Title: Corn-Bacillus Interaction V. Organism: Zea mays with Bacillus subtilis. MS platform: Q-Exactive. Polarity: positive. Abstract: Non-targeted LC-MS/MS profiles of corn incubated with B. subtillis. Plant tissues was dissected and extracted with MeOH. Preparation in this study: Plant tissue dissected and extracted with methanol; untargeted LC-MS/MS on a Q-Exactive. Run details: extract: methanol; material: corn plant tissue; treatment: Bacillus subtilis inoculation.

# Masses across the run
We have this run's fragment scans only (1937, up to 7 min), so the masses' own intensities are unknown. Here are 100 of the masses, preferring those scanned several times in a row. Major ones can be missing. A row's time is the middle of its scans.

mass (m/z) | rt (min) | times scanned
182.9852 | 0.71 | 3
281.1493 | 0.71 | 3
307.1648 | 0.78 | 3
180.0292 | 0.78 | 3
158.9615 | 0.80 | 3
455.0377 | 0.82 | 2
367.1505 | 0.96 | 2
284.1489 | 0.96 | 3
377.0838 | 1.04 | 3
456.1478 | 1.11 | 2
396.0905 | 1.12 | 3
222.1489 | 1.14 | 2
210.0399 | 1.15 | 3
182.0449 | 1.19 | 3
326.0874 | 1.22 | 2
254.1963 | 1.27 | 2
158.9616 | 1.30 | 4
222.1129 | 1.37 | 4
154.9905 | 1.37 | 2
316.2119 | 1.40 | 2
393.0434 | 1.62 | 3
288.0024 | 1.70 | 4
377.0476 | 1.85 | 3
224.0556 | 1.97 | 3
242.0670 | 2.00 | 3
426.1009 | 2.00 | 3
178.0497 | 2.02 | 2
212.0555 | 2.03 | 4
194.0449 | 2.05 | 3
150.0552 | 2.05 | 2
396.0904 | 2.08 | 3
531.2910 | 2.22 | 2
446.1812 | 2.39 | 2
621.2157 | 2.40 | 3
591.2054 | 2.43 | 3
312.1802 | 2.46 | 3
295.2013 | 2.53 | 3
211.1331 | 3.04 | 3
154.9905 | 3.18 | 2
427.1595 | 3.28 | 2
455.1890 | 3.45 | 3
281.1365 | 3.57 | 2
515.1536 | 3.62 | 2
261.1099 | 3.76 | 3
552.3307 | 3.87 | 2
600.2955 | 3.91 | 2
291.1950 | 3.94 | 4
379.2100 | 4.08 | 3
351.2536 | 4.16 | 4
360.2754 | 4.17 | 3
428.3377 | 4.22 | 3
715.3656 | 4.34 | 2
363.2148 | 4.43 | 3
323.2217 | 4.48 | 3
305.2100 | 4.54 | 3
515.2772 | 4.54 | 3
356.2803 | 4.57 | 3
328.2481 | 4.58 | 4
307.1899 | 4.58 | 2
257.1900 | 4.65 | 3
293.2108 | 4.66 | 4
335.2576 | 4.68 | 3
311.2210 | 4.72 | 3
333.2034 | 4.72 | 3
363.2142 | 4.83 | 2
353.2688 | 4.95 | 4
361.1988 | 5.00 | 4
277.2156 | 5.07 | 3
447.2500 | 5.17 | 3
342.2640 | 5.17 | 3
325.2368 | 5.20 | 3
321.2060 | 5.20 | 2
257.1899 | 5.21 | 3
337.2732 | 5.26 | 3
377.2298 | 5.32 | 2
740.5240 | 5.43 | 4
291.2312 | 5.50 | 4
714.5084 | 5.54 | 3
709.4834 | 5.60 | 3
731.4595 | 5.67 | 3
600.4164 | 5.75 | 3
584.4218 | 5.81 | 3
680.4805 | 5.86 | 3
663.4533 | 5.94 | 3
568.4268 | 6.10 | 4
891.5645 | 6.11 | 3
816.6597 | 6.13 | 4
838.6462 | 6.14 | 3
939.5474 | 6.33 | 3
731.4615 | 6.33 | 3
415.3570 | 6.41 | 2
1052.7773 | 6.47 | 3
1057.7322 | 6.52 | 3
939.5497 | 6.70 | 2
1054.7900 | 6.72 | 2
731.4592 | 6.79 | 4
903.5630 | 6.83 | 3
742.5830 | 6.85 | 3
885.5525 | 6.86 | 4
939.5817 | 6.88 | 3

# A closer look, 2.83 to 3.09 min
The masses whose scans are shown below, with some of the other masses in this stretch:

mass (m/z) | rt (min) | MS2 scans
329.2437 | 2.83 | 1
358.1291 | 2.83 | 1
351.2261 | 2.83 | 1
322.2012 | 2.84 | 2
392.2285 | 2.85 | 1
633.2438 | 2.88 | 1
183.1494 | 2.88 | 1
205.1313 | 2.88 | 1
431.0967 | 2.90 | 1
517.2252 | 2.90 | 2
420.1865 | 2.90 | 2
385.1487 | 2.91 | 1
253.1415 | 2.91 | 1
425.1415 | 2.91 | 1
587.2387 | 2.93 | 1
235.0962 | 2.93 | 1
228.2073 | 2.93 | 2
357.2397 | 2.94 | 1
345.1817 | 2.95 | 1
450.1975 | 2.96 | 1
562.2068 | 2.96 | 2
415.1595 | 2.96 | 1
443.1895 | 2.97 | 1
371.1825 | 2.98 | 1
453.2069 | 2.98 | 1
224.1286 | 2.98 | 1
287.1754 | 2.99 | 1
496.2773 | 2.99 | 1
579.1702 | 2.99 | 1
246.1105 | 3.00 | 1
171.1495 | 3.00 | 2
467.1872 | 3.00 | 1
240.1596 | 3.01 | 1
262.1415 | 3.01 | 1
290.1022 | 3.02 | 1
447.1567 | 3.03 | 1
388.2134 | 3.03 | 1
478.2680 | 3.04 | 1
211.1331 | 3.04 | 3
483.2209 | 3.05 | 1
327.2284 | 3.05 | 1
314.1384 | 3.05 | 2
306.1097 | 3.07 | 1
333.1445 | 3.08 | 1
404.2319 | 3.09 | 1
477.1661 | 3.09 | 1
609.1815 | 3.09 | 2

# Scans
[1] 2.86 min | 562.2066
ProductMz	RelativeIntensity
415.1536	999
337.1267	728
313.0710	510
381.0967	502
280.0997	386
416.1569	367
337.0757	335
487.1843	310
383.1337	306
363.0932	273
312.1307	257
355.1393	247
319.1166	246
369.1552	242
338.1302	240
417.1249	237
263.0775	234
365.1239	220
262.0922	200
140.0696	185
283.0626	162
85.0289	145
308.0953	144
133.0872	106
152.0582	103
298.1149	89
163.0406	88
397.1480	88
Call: Small ions: 85.0289 C4H5O2+.

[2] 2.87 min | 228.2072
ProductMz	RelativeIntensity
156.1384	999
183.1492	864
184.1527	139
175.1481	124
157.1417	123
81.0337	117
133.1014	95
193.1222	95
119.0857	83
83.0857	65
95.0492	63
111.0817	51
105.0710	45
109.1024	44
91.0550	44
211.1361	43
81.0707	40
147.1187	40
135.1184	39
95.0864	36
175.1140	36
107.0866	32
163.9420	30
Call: Ion formula probably C12H26N3O+. This scan alone may not settle the call.
Peak assignments: 81.0337 C5H5O+ | 83.0857 C6H11+ | 91.0550 C7H7+ | 95.0492 C6H7O+ | 105.0710 C8H9+ | 109.1024 C8H13+ | 119.0857 C9H11+ | 156.1384 C9H18NO+ loss of C3H8N2 | 183.1492 C10H19N2O+ loss of C2H7N

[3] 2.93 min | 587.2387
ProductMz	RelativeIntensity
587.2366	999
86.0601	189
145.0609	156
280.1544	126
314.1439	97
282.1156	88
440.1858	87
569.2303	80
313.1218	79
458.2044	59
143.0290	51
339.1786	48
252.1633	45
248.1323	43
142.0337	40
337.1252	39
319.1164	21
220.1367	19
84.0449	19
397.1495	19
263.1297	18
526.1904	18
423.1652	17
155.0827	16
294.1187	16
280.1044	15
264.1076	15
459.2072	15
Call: Precursor loses H2O to 569.2303. Small ions: 86.0601 C4H8NO+, 84.0449 C4H6NO+. Ranked ion formulas (unconfirmed): C30H39N2O8S+ 0.09.

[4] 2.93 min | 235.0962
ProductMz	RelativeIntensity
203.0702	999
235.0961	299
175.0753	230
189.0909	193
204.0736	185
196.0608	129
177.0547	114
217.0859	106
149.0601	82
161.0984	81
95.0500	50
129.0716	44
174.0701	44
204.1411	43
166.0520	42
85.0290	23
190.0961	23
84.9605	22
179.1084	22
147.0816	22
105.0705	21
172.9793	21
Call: Likely formula C13H14O4 ([M+H]+, ion C13H15O4+).
Peak assignments: 95.0500 C6H7O+ | 149.0601 C9H9O2+ loss of C4H6O2 | 175.0753 C11H11O2+ loss of C2H4O2 | 177.0547 C10H9O3+ loss of C3H6O | 189.0909 C12H13O2+ loss of CH2O2 | 203.0702 C12H11O3+ loss of CH4O | 217.0859 C13H13O3+ loss of H2O | 235.0961 C13H15O4+ (precursor)

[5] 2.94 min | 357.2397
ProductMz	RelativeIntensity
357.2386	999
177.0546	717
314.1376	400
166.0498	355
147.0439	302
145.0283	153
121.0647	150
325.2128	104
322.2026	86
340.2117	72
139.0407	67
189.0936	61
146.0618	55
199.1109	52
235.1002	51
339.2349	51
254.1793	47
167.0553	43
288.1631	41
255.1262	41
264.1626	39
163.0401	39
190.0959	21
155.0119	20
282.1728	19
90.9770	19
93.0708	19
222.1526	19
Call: Precursor loses NH3 to 340.2117, CH4O to 325.2128, H2O + NH3 to 322.2026.

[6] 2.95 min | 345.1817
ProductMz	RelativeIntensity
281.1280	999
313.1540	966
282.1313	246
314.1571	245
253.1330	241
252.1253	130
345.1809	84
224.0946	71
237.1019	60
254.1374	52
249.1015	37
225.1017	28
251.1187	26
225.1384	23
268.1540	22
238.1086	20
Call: Likely formula C19H24N2O4 ([M+H]+, ion C19H25N2O4+).
Peak assignments: 252.1253 C16H16N2O+• | 253.1330 C16H17N2O+ loss of C3H8O3 | 281.1280 C17H17N2O2+ | 313.1540 C18H21N2O3+ loss of CH4O | 345.1809 C19H25N2O4+ (precursor)

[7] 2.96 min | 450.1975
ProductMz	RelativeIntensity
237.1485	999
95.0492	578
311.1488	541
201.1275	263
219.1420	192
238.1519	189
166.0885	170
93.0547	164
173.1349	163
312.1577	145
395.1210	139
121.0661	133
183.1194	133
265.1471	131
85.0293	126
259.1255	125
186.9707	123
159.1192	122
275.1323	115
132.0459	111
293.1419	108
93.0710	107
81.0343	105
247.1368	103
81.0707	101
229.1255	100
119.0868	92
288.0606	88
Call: Small ions: 93.0710 C7H9+, 93.0547 C3H9O3+, 85.0293 C4H5O2+, 81.0707 C6H9+, 81.0343 C5H5O+.

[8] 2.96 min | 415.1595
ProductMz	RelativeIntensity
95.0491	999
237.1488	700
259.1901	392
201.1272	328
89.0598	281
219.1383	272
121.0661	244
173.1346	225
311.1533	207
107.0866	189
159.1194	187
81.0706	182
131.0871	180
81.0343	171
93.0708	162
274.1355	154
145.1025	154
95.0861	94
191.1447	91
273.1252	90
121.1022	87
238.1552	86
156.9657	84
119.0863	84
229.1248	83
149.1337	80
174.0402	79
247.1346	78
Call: Small ions: 149.1337 C11H17+, 121.1022 C9H13+, 119.0863 C9H11+, 107.0866 C8H11+, 95.0861 C7H11+, 93.0708 C7H9+, 89.0598 C4H9O2+, 81.0706 C6H9+, 81.0343 C5H5O+.

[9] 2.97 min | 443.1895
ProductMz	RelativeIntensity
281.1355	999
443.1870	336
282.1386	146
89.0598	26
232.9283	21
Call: Likely formula C19H32O10 ([M+Na]+, ion C19H32NaO10+).
Peak assignments: 281.1355 C13H22NaO5+ | 443.1870 C19H32NaO10+ (precursor)

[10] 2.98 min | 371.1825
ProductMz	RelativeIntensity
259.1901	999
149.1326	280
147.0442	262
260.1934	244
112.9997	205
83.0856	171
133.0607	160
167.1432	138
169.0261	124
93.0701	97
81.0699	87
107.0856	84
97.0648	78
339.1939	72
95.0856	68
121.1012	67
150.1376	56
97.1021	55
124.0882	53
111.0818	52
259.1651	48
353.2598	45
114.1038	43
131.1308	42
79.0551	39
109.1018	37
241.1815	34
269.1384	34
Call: Ion formula probably C20H28NaO5+. This spectrum alone may not be enough to confirm it.

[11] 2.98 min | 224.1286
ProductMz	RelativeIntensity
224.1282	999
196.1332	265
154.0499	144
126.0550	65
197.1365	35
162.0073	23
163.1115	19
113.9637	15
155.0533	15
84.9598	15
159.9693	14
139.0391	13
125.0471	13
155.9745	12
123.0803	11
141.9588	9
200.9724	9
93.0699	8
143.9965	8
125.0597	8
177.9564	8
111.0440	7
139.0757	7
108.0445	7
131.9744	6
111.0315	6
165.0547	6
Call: Ion formula probably C12H18NO3+.
Peak assignments: 123.0803 C8H11O+ | 126.0550 C6H8NO2+ loss of C6H10O | 139.0391 C7H7O3+ loss of C5H11N | 154.0499 C7H8NO3+ loss of C5H10 | 163.1115 C11H15O+ loss of CH3NO2 | 196.1332 C11H18NO2+ loss of CO | 224.1282 C12H18NO3+ (precursor)

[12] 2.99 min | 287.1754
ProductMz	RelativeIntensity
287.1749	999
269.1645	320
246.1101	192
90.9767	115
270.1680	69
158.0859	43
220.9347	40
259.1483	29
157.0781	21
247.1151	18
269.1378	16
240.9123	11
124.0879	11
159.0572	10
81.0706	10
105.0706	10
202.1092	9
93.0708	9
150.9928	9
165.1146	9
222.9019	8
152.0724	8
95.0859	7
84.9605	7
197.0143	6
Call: Ion formula probably C17H23N2O2+.

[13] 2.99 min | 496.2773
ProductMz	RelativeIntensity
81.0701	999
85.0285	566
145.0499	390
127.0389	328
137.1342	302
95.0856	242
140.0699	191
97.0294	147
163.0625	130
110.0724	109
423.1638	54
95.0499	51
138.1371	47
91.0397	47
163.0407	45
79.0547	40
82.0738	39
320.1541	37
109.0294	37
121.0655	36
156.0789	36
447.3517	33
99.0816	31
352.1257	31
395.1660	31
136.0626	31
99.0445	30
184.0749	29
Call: Tentatively Jasminoside N, CC(C)=CCCC(C)=CCOC1OC(COC2OC(CO)C(O)C(O)C2O)C(O)C(O)C1O or a related isomer (C22H38O11, [M+NH4]+).
Structure candidates for C22H38O11 [M+NH4]+, most likely first: 12% Jasminoside N, CC(C)=CCCC(C)=CCOC1OC(COC2OC(CO)C(O)C(O)C2O)C(O)C(O)C1O | 9% C=CC(C)(CCC=C(C)C)OC1OC(CO)C(OC2OC(CO)C(O)C(O)C2O)C(O)C1O | 6% CC(C)=CCCC(C)=CCOC1OC(CO)C(OC2OC(CO)C(O)C(O)C2O)C(O)C1O | 3% C=CC(C)(CCC=C(C)C)OC1OC(COC2OC(CO)C(O)C(O)C2O)C(O)C(O)C1O (in silico) | 70% not listed
Peak assignments: 81.0701 C6H9+ | 85.0285 C4H5O2+ | 91.0397 C3H7O3+ | 95.0499 C6H7O+ | 95.0856 C7H11+ | 97.0294 C5H5O2+ | 127.0389 C6H7O3+ | 145.0499 C6H9O4+ | 163.0625 C9H9NO2+•

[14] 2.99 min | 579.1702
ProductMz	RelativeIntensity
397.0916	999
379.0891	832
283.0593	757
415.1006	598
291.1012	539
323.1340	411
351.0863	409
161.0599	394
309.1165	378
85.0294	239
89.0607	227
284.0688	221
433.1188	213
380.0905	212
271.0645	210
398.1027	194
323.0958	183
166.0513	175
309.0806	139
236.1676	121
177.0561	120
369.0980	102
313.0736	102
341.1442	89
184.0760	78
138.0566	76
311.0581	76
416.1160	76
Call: [M+H]+ of C27H30O14; probably Vitexin-2''-O-rhamnoside, CC1OC(OC2C(c3c(O)cc(O)c4c(=O)cc(-c5ccc(O)cc5)oc34)OC(CO)C(O)C2O)C(O)C(O)C1O or a near isomer.
Peak assignments: 85.0294 C4H5O2+ | 89.0607 C4H9O2+ | 161.0599 C10H9O2+ | 271.0645 C8H15O10+ | 283.0593 C16H11O5+ | 284.0688 C16H12O5+• | 291.1012 C19H15O3+ | 309.0806 C11H17O10+ | 309.1165 C12H21O9+ | 323.0958 C12H19O10+ | 323.1340 C13H23O9+ | 351.0863 C20H15O6+ | 369.0980 C20H17O7+ | 379.0891 C14H19O12+ | 397.0916 C21H17O8+ | 415.1006 C21H19O9+

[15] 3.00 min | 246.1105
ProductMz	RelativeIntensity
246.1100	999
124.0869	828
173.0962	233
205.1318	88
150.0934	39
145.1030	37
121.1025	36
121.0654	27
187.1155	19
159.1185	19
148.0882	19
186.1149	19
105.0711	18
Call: Ion formula probably C12H17NNaO3+. Another ion of the same compound would help confirm this.
Peak assignments: 173.0962 C12H13O+ | 246.1100 C12H17NNaO3+ (precursor)

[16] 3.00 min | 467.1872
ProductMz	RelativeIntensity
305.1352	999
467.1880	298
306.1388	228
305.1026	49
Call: Likely formula C21H32O10 ([M+Na]+, ion C21H32NaO10+).
Peak assignments: 305.1352 C15H22NaO5+ | 467.1880 C21H32NaO10+ (precursor)

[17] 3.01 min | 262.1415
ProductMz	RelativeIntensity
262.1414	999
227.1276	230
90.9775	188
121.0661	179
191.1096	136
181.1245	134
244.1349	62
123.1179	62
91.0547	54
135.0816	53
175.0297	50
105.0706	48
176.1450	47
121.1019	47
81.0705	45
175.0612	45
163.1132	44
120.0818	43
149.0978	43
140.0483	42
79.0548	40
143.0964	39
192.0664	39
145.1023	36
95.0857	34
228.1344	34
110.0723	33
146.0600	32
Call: The ion is C13H21NNaO3+. Another ion of the same compound would help confirm this.

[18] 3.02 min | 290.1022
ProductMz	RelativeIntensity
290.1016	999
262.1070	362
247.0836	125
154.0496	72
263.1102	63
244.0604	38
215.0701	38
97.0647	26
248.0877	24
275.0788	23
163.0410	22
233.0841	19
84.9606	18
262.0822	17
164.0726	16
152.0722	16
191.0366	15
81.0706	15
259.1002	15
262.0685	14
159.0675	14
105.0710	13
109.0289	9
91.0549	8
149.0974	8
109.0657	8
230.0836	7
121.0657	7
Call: Ion formula probably C15H16NO5+.
Peak assignments: 81.0706 C6H9+ | 97.0647 C6H9O+ | 154.0496 C7H8NO3+ | 215.0701 C13H11O3+ loss of C2H5NO2 | 244.0604 C13H10NO4+ loss of C2H6O | 247.0836 C13H13NO4+• | 262.1070 C14H16NO4+ loss of CO | 290.1016 C15H16NO5+ (precursor)

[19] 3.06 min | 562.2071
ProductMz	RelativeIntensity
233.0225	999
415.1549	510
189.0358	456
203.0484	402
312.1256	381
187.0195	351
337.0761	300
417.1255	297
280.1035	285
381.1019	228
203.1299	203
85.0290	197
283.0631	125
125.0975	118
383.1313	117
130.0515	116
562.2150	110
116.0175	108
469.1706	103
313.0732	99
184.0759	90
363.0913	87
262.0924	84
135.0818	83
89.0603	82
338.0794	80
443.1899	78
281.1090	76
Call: Small ions: 89.0603 C4H9O2+, 85.0290 C4H5O2+.

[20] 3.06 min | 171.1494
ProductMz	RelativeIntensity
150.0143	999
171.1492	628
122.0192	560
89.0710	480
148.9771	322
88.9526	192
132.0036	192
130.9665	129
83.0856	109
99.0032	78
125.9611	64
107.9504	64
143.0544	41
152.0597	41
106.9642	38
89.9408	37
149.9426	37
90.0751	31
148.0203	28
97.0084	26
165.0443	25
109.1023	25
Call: Ion formula probably C9H19N2O+. This spectrum alone may not be enough to confirm it. Much of the strong signal is not assigned to this ion.

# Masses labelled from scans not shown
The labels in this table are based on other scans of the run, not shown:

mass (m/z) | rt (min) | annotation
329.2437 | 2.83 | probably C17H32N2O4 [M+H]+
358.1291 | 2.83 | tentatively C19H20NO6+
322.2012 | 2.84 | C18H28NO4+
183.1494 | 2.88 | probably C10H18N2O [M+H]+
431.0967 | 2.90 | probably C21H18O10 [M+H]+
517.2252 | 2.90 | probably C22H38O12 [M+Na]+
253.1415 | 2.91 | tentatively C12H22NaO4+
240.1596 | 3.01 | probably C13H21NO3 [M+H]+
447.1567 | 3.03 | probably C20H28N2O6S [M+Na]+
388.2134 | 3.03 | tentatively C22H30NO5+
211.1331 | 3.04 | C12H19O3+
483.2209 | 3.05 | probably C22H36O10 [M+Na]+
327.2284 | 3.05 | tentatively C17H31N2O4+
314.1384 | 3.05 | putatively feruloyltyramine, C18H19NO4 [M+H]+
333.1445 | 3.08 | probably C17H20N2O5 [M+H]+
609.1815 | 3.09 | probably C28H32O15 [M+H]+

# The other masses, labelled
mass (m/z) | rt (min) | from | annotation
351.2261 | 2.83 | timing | probably [M+Na]+ of the molecule that gives 329.2437 (C17H32N2O4)
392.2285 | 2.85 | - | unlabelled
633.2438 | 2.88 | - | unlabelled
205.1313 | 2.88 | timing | probably [M+Na]+ of the molecule that gives 183.1494 (C10H18N2O)
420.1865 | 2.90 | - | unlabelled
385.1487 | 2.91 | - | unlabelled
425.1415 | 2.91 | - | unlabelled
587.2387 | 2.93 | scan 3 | unlabelled
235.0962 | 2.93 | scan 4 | probably C13H14O4 [M+H]+
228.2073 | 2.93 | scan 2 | tentatively C12H26N3O+
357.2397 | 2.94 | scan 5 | unlabelled
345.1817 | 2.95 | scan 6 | probably C19H24N2O4 [M+H]+
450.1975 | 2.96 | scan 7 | unlabelled
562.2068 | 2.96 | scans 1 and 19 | unlabelled
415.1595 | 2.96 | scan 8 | unlabelled
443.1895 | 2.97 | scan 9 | probably C19H32O10 [M+Na]+
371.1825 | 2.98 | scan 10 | tentatively C20H28NaO5+
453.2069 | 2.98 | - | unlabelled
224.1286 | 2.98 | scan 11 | tentatively C12H18NO3+
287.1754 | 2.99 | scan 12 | tentatively C17H23N2O2+
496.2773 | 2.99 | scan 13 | tentatively Jasminoside N or an isomer, C22H38O11 [M+NH4]+
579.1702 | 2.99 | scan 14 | likely Vitexin-2''-O-rhamnoside or an isomer, C27H30O14 [M+H]+
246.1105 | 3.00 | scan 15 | tentatively C12H17NNaO3+
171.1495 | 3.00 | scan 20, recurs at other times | tentatively C9H19N2O+ (the spectrum may be mixed) (perhaps background, or a peak's tail)
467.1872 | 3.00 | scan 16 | probably C21H32O10 [M+Na]+
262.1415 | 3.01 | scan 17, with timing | probably [M+Na]+ of the molecule that gives 240.1596 (C13H21NO3)
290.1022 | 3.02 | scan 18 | tentatively C15H16NO5+
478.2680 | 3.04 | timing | probably [M+NH4]+ of the molecule that gives 483.2209 (C22H36O10)
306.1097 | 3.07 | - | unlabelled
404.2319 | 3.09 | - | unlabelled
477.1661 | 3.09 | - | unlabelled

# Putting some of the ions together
- At 2.83 min, 2 masses probably come from one molecule, C17H32N2O4: 329.2437 [M+H]+ and 351.2261 [M+Na]+.
- At 2.88 min, 2 masses probably come from one molecule, C10H18N2O: 183.1494 [M+H]+ and 205.1313 [M+Na]+.
- At 3.01 min, 2 masses probably come from one molecule, C13H21NO3: 240.1596 [M+H]+ and 262.1415 [M+Na]+.
- At 3.05 min, 2 masses probably come from one molecule, C22H36O10: 483.2209 [M+Na]+ and 478.2680 [M+NH4]+.